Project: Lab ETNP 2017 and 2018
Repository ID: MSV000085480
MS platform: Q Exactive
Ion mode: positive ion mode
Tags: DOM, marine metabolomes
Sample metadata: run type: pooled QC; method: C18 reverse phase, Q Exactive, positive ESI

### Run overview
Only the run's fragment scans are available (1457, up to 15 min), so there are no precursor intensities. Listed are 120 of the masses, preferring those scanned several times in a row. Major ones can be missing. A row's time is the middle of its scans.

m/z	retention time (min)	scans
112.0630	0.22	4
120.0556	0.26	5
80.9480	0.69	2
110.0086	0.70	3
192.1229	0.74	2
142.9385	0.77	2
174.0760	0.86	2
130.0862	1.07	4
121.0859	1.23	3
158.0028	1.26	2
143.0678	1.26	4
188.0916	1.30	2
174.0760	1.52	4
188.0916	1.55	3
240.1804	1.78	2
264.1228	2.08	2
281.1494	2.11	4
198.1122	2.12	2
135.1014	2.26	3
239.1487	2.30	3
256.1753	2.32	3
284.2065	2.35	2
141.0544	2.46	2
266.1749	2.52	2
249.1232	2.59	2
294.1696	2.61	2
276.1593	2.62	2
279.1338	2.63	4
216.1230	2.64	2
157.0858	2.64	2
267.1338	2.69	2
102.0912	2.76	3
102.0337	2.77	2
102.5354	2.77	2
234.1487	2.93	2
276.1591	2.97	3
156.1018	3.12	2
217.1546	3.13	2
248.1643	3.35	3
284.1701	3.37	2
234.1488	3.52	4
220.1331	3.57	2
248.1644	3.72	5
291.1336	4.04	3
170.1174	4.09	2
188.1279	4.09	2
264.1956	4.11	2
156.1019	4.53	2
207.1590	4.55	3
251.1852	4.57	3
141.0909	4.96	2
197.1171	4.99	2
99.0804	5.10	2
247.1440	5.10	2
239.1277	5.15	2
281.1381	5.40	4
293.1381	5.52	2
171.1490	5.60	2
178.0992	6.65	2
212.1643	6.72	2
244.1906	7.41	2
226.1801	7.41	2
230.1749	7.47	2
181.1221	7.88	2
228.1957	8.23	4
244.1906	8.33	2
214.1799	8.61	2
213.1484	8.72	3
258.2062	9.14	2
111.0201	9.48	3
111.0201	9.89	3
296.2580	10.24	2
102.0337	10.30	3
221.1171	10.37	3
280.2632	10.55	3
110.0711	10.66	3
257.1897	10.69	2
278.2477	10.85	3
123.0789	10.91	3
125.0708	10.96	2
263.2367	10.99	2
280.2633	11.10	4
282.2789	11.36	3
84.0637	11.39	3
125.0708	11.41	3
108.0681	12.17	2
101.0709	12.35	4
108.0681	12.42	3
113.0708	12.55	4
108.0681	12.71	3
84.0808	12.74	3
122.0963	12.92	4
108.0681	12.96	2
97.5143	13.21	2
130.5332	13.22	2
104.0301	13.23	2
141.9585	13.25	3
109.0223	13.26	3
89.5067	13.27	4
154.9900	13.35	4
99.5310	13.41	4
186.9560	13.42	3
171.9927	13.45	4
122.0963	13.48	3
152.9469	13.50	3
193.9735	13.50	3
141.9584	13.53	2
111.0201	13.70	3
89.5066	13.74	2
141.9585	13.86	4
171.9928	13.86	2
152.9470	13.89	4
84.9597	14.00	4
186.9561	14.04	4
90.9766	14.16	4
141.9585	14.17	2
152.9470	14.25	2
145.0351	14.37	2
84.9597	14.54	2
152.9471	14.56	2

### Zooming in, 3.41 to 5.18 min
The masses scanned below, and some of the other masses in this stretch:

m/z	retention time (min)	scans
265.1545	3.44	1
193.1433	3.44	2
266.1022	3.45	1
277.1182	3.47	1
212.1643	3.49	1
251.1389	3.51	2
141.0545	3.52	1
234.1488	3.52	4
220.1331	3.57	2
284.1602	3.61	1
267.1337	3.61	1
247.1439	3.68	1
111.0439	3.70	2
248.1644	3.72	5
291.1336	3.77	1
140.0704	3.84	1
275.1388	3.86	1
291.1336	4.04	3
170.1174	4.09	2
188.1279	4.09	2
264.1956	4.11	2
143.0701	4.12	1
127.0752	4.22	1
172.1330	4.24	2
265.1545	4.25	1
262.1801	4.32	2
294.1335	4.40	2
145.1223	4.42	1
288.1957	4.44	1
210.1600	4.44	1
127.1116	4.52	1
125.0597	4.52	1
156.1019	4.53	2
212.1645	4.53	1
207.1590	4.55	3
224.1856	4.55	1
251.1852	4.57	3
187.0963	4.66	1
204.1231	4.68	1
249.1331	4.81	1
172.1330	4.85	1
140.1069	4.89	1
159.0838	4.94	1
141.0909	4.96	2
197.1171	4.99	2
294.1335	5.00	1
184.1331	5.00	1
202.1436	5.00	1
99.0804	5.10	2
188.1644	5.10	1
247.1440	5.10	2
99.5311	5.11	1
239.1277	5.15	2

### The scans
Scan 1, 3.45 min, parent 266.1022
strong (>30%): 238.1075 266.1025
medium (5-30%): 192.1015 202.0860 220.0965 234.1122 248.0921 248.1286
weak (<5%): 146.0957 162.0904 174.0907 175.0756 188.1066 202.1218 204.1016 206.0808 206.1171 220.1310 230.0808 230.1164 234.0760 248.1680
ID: Ion formula C13H16NO5+; adduct and structure open. Confidence 0.99.
Peak assignments:
- 266.1025 C13H16NO5+ precursor
- 248.0921 C13H14NO4+
- 238.1075 C12H16NO4+
- 234.0760 C12H12NO4+
- 230.0808 C13H12NO3+
- 220.0965 C12H14NO3+
- 206.0808 C11H12NO3+
- 204.1016 C12H14NO2+
- 202.0860 C12H12NO2+
- 192.1015 C11H14NO2+
- 188.1066 C12H14NO+
- 175.0756 C11H11O2+
- 174.0907 C11H12NO+
- 162.0904 C10H12NO+
- 146.0957 C10H12N+

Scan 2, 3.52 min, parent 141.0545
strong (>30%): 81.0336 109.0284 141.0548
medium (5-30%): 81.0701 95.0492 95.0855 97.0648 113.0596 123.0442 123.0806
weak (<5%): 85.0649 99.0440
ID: Ion formula C7H9O3+; adduct and structure open. Confidence 1.00.
Peak assignments:
- 141.0548 C7H9O3+ precursor
- 123.0442 C7H7O2+
- 113.0596 C6H9O2+
- 109.0284 C6H5O2+
- 97.0648 C6H9O+
- 95.0492 C6H7O+
- 81.0336 C5H5O+

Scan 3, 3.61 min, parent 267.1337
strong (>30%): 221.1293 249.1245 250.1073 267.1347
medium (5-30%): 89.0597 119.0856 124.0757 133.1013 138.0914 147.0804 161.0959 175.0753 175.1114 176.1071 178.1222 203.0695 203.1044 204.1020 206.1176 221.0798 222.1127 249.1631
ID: Likely formula C13H18N2O4 ([M+H]+, ion C13H19N2O4+). Confidence 0.72.
Peak assignments:
- 267.1347 C13H19N2O4+ precursor
- 250.1073 C13H16NO4+
- 222.1127 C12H16NO3+
- 221.1293 C12H17N2O2+
- 206.1176 C12H16NO2+
- 204.1020 C12H14NO2+
- 203.0695 C12H11O3+
- 178.1222 C11H16NO+
- 176.1071 C11H14NO+
- 175.1114 C12H15O+
- 175.0753 C11H11O2+
- 161.0959 C11H13O+
- 147.0804 C10H11O+
- 138.0914 C8H12NO+
- 133.1013 C10H13+
- 124.0757 C7H10NO+
- 119.0856 C9H11+
- 89.0597 C4H9O2+

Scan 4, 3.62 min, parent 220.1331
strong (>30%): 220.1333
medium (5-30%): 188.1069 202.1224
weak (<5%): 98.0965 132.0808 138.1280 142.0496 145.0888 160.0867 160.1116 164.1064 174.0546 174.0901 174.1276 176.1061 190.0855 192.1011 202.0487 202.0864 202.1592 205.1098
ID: Likely formula C13H17NO2 ([M+H]+, ion C13H18NO2+). Confidence 0.83.
Peak assignments:
- 220.1333 C13H18NO2+ precursor
- 205.1098 C12H15NO2+•
- 202.1224 C13H16NO+
- 192.1011 C11H14NO2+
- 190.0855 C11H12NO2+
- 188.1069 C12H14NO+
- 176.1061 C11H14NO+
- 174.1276 C12H16N+
- 164.1064 C10H14NO+
- 160.1116 C11H14N+
- 138.1280 C9H16N+
- 132.0808 C9H10N+
- 98.0965 C6H12N+

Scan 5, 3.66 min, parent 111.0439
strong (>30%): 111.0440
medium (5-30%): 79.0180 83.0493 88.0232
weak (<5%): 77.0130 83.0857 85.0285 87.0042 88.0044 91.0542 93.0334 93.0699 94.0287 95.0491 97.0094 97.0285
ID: Ion formula C6H7O2+; adduct and structure open. Confidence 0.99.
Peak assignments:
- 111.0440 C6H7O2+ precursor
- 97.0285 C5H5O2+
- 93.0334 C6H5O+
- 85.0285 C4H5O2+
- 83.0493 C5H7O+
- 79.0180 C5H3O+
Candidates for C6H6O2 [M+H]+, with the chance of each:
- methyl pent-4-en-2-ynoate, C=CC#CC(=O)OC: 22%
- 5-methoxypent-4-en-2-ynal, COC=CC#CC=O: 3%
- not listed: 75%

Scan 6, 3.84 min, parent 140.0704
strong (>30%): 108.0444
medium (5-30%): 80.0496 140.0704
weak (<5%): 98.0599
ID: Ion formula C7H10NO2+; adduct and structure open. Confidence 0.96.
Peak assignments:
- 140.0704 C7H10NO2+ precursor
- 108.0444 C6H6NO+
- 80.0496 C5H6N+

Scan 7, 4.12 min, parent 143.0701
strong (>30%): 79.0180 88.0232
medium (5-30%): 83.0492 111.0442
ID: Ion formula C7H11O3+; adduct and structure open. Confidence 0.98.
Peak assignments:
- 111.0442 C6H7O2+
- 83.0492 C5H7O+
- 79.0180 C5H3O+
Candidates for C7H10O3 [M+H]+, with the chance of each:
- Glycidyl methacrylate, C=C(C)C(=O)OCC1CO1: 12%
- Diallyl carbonate, C=CCOC(=O)OCC=C: 4%
- not listed: 84%

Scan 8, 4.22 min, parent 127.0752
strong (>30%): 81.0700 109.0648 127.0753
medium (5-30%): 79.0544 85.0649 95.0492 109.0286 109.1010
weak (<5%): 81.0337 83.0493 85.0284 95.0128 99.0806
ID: Likely formula C7H10O2 ([M+H]+, ion C7H11O2+). Confidence 0.77.
Peak assignments:
- 127.0753 C7H11O2+ precursor
- 109.0648 C7H9O+
- 99.0806 C6H11O+
- 95.0492 C6H7O+
- 85.0649 C5H9O+
- 83.0493 C5H7O+
- 81.0700 C6H9+
- 81.0337 C5H5O+
- 79.0544 C6H7+
Candidates for C7H10O2 [M+H]+, with the chance of each:
- 2-oxohept-3-enal, CCCC=CC(=O)C=O: 9%
- 5-propylfuran-3-one, CCCC1=CC(=O)CO1: 6%
- 2-propylbut-2-enedial, CCCC(C=O)=CC=O: 4%
- 4-oxohept-2-enal, CCCC(=O)C=CC=O: 4%
- not listed: 77%

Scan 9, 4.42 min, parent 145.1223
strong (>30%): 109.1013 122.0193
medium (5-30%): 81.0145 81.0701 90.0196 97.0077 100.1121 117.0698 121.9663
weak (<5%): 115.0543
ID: Likely formula C8H16O2 ([M+H]+, ion C8H17O2+).

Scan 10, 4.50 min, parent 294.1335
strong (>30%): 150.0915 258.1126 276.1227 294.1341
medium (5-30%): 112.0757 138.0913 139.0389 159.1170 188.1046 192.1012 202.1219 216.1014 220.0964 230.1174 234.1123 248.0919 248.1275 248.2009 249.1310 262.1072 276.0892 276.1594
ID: Likely formula C15H19NO5 ([M+H]+, ion C15H20NO5+). Confidence 0.80.
Peak assignments:
- 294.1341 C15H20NO5+ precursor
- 276.1227 C15H18NO4+
- 262.1072 C14H16NO4+
- 258.1126 C15H16NO3+
- 248.1275 C14H18NO3+
- 248.0919 C13H14NO4+
- 234.1123 C13H16NO3+
- 230.1174 C14H16NO2+
- 220.0964 C12H14NO3+
- 216.1014 C13H14NO2+
- 202.1219 C13H16NO+
- 192.1012 C11H14NO2+
- 159.1170 C12H15+
- 150.0915 C9H12NO+
- 139.0389 C7H7O3+
- 138.0913 C8H12NO+
- 112.0757 C6H10NO+

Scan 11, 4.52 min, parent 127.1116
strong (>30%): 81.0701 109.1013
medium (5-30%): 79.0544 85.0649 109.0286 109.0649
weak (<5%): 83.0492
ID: Ion formula C8H15O+; adduct and structure open. Confidence 1.00.
Peak assignments:
- 109.1013 C8H13+
- 85.0649 C5H9O+
- 83.0492 C5H7O+
- 81.0701 C6H9+
- 79.0544 C6H7+

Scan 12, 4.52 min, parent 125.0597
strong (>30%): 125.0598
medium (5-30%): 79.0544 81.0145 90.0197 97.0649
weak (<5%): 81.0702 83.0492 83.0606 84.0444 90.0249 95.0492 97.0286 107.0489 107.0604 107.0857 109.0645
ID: Ion formula probably C7H9O2+.

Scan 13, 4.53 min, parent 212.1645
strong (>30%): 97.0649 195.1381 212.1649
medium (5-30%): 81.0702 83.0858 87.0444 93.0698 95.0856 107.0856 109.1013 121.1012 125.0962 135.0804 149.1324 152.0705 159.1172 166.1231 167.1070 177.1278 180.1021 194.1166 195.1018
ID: Ion formula C12H22NO2+; adduct and structure open. Confidence 0.99.
Peak assignments:
- 212.1649 C12H22NO2+ precursor
- 195.1381 C12H19O2+
- 177.1278 C12H17O+
- 167.1070 C10H15O2+
- 166.1231 C10H16NO+
- 159.1172 C12H15+
- 149.1324 C11H17+
- 135.0804 C9H11O+
- 125.0962 C8H13O+
- 121.1012 C9H13+
- 109.1013 C8H13+
- 107.0856 C8H11+
- 97.0649 C6H9O+
- 95.0856 C7H11+
- 93.0698 C7H9+
- 87.0444 C4H7O2+
- 83.0858 C6H11+
- 81.0702 C6H9+

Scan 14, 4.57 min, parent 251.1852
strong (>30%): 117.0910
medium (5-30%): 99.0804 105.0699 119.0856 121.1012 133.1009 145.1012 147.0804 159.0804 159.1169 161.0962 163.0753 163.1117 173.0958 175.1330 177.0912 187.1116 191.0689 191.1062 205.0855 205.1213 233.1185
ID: Likely formula C12H26O5 ([M+H]+, ion C12H27O5+). Confidence 0.99. Likely class: Organooxygen compounds.
Peak assignments:
- 175.1330 C9H19O3+
- 163.1117 C11H15O+
- 133.1009 C10H13+
- 121.1012 C9H13+
- 119.0856 C9H11+
- 117.0910 C6H13O2+
- 105.0699 C8H9+
- 99.0804 C6H11O+

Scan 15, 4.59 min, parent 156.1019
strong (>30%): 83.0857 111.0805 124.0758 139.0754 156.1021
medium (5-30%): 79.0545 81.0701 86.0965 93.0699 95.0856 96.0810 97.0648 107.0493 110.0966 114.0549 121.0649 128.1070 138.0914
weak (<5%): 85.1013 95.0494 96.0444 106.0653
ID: Ion formula C8H14NO2+; adduct and structure open. Confidence 1.00.
Peak assignments:
- 156.1021 C8H14NO2+ precursor
- 139.0754 C8H11O2+
- 138.0914 C8H12NO+
- 128.1070 C7H14NO+
- 124.0758 C7H10NO+
- 121.0649 C8H9O+
- 114.0549 C5H8NO2+
- 111.0805 C7H11O+
- 110.0966 C7H12N+
- 107.0493 C7H7O+
- 97.0648 C6H9O+
- 96.0810 C6H10N+
- 95.0856 C7H11+
- 95.0494 C6H7O+
- 93.0699 C7H9+
- 86.0965 C5H12N+
- 85.1013 C6H13+
- 83.0857 C6H11+
- 81.0701 C6H9+
- 79.0545 C6H7+

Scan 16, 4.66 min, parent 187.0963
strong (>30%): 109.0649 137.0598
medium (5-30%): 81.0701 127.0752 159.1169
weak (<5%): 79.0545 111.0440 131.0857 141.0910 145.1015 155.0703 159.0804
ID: Level 3: related to the [M+H]+ ion of 2,6-Dimethoxy-4-methylphenol, COc1cc(C)cc(OC)c1O, with +H2O (+18.0106 Da). Ion formula C9H15O4+. Likely change: water added: a hydrated form, or a less dehydrated ion of the same compound. The link is tentative.
Peak assignments:
- 155.0703 C8H11O3+
- 137.0598 C8H9O2+
- 127.0752 C7H11O2+
- 109.0649 C7H9O+
- 81.0701 C6H9+
- 79.0545 C6H7+

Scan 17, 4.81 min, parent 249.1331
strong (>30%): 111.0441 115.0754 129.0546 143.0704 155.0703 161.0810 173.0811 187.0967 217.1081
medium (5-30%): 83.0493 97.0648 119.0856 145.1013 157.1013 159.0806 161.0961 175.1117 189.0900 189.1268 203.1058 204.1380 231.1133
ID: Likely formula C11H20O6 ([M+H]+, ion C11H21O6+). Confidence 0.95.
Peak assignments:
- 187.0967 C9H15O4+
- 173.0811 C8H13O4+
- 161.0810 C7H13O4+
- 159.0806 C11H11O+
- 155.0703 C8H11O3+
- 143.0704 C7H11O3+
- 129.0546 C6H9O3+
- 119.0856 C9H11+
- 115.0754 C6H11O2+
- 111.0441 C6H7O2+
- 97.0648 C6H9O+
- 83.0493 C5H7O+
Candidates for C11H20O6 [M+H]+, with the chance of each:
- 6-O-[2-(2-hydroxyethoxy)ethyl] 1-O-methyl hexanedioate, COC(=O)CCCCC(=O)OCCOCCO (in silico): 13%
- O=C(O)CCCCCC(=O)OCCOCCO (in silico): 4%
- not listed: 83%

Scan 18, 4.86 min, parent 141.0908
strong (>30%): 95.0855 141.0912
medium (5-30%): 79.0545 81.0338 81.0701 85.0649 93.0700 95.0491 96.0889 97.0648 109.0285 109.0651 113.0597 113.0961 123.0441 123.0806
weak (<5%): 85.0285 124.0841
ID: Ion formula C8H13O2+; adduct and structure open. Confidence 1.00.
Peak assignments:
- 141.0912 C8H13O2+ precursor
- 123.0806 C8H11O+
- 113.0961 C7H13O+
- 113.0597 C6H9O2+
- 109.0651 C7H9O+
- 97.0648 C6H9O+
- 95.0855 C7H11+
- 95.0491 C6H7O+
- 93.0700 C7H9+
- 85.0649 C5H9O+
- 81.0701 C6H9+
- 81.0338 C5H5O+
- 79.0545 C6H7+
Candidates, with the chance of each:
- 3-(oxan-2-yl)propanoic acid, O=C(O)CCC1CCCCO1 as [M+H-H2O]+: 22%
- Dimedone, CC1(C)CC(=O)CC(=O)C1 as [M+H]+: 10%
- 5-(1-hydroxy-2-methylpropyl)oxolan-2-one, CC(C)C(O)C1CCC(=O)O1 as [M+H-H2O]+: 6%
- not listed: 62%

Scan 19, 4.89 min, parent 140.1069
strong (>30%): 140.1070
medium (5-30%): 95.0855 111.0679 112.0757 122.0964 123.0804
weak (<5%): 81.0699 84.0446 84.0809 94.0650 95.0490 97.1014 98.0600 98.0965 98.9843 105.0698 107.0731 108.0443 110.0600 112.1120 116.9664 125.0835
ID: Ion formula C8H14NO+; adduct and structure open. Confidence 0.99.
Peak assignments:
- 140.1070 C8H14NO+ precursor
- 123.0804 C8H11O+
- 122.0964 C8H12N+
- 112.1120 C7H14N+
- 112.0757 C6H10NO+
- 110.0600 C6H8NO+
- 105.0698 C8H9+
- 98.0965 C6H12N+
- 98.0600 C5H8NO+
- 95.0855 C7H11+
- 95.0490 C6H7O+
- 94.0650 C6H8N+
- 84.0809 C5H10N+
- 84.0446 C4H6NO+
- 81.0699 C6H9+

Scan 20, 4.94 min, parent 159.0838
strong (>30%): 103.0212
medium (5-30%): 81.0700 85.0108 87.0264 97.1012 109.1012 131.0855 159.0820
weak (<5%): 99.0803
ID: Ion formula C8H15OS+; adduct and structure open. Confidence 0.98.
Peak assignments:
- 159.0820 C8H15OS+ precursor
- 109.1012 C8H13+
- 103.0212 C4H7OS+
- 97.1012 C7H13+
- 87.0264 C4H7S+
- 85.0108 C4H5S+
- 81.0700 C6H9+

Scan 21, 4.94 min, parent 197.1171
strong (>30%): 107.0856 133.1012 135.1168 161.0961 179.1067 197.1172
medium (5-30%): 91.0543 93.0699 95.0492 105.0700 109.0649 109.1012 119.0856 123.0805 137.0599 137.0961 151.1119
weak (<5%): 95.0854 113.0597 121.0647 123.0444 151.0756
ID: Neutral formula C11H16O3 ([M+H]+); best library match Loliolide, SMILES C1C(O)CC(C)(C)C2=CC(=O)OC12C.
Peak assignments:
- 197.1172 C11H17O3+ precursor
- 179.1067 C11H15O2+
- 161.0961 C11H13O+
- 151.1119 C10H15O+
- 151.0756 C9H11O2+
- 137.0961 C9H13O+
- 137.0599 C8H9O2+
- 135.1168 C10H15+
- 133.1012 C10H13+
- 123.0805 C8H11O+
- 123.0444 C7H7O2+
- 121.0647 C8H9O+
- 119.0856 C9H11+
- 113.0597 C6H9O2+
- 109.1012 C8H13+
- 109.0649 C7H9O+
- 107.0856 C8H11+
- 105.0700 C8H9+
- 95.0854 C7H11+
- 95.0492 C6H7O+
- 93.0699 C7H9+
- 91.0543 C7H7+

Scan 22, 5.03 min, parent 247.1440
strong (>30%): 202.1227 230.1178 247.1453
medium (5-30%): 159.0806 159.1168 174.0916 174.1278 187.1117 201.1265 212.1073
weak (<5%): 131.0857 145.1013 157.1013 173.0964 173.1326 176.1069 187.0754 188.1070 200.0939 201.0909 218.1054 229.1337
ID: Ion formula C14H19N2O2+; adduct and structure open. Confidence 1.00.
Peak assignments:
- 247.1453 C14H19N2O2+ precursor
- 230.1178 C14H16NO2+
- 212.1073 C14H14NO+
- 202.1227 C13H16NO+
- 188.1070 C12H14NO+
- 187.1117 C13H15O+
- 176.1069 C11H14NO+
- 174.1278 C12H16N+
- 174.0916 C11H12NO+
- 173.1326 C13H17+
- 173.0964 C12H13O+
- 159.1168 C12H15+
- 159.0806 C11H11O+
- 157.1013 C12H13+
- 145.1013 C11H13+
- 131.0857 C10H11+

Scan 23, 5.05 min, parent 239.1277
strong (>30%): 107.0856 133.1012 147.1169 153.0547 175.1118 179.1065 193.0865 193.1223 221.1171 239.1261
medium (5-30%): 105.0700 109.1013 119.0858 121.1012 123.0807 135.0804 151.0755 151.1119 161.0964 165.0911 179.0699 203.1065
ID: Level 3: related to the [M+H]+ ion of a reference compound, CC(C(=O)O)=C1CCC2(C)CCC(=O)C(C)C2C1=O, with -C2H2 (-26.0157 Da). Formula C13H18O4, [M+H]+. The link is tentative.
Peak assignments:
- 239.1261 C13H19O4+ precursor
- 221.1171 C13H17O3+
- 203.1065 C13H15O2+
- 193.1223 C12H17O2+
- 179.1065 C11H15O2+
- 175.1118 C12H15O+
- 165.0911 C10H13O2+
- 161.0964 C11H13O+
- 151.1119 C10H15O+
- 151.0755 C9H11O2+
- 147.1169 C11H15+
- 135.0804 C9H11O+
- 133.1012 C10H13+
- 123.0807 C8H11O+
- 121.1012 C9H13+
- 119.0858 C9H11+
- 109.1013 C8H13+
- 107.0856 C8H11+
- 105.0700 C8H9+

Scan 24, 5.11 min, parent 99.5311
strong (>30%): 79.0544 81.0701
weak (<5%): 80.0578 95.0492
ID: No annotation.

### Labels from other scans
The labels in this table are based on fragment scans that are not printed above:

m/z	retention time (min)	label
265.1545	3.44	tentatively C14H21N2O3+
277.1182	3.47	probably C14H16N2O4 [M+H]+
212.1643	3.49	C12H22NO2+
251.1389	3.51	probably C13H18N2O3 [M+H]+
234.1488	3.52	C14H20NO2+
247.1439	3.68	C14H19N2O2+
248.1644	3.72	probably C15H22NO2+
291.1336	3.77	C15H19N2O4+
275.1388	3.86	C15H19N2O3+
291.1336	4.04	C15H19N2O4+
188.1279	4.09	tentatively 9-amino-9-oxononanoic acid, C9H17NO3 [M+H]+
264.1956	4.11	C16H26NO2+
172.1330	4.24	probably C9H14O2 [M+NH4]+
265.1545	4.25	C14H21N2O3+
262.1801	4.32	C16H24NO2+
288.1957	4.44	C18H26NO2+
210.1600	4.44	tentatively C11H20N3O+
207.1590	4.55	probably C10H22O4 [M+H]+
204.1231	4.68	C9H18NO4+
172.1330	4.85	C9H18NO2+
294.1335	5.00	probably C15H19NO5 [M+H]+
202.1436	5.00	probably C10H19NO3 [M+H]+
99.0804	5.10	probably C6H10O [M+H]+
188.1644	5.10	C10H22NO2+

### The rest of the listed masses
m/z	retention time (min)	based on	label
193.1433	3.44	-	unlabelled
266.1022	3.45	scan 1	C13H16NO5+
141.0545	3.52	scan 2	C7H9O3+
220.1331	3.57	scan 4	probably C13H17NO2 [M+H]+
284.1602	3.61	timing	probably [M+NH4]+ of the molecule that gives 267.1337 (C13H18N2O4)
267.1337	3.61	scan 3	probably C13H18N2O4 [M+H]+
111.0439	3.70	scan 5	C6H7O2+
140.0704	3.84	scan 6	C7H10NO2+
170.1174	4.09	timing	probably [M+H-H2O]+ of the molecule that gives 188.1279 (tentatively 9-amino-9-oxononanoic acid)
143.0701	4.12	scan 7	C7H11O3+
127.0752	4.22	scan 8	probably C7H10O2 [M+H]+
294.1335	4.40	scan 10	probably C15H19NO5 [M+H]+
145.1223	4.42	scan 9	probably C8H16O2 [M+H]+
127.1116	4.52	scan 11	C8H15O+
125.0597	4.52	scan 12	tentatively C7H9O2+
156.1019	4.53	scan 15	C8H14NO2+
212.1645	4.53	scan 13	C12H22NO2+
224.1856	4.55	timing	probably [M+NH4]+ of the molecule that gives 207.1590 (C10H22O4)
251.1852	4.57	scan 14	probably C12H26O5 [M+H]+
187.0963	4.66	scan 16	C9H15O4+
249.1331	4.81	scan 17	probably C11H20O6 [M+H]+
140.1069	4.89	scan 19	C8H14NO+
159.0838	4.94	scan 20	C8H15OS+
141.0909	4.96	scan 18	C8H13O2+
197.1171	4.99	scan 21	putatively Loliolide, C11H16O3 [M+H]+
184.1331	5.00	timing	probably [M+H-H2O]+ of the molecule that gives 202.1436 (C10H19NO3)
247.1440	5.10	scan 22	C14H19N2O2+
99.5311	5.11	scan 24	unlabelled
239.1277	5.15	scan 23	probably C13H18O4 [M+H]+

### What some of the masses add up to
- At 3.61 min, 2 masses probably come from one molecule, C13H18N2O4: 267.1337 [M+H]+ and 284.1602 [M+NH4]+.
- At 4.09 min, 2 masses probably come from one molecule, tentatively 9-amino-9-oxononanoic acid (C9H17NO3): 188.1279 [M+H]+ and 170.1174 [M+H-H2O]+.
- At 4.55 min, 2 masses probably come from one molecule, C10H22O4: 207.1590 [M+H]+ and 224.1856 [M+NH4]+.
- At 5.00 min, 2 masses probably come from one molecule, C10H19NO3: 202.1436 [M+H]+ and 184.1331 [M+H-H2O]+.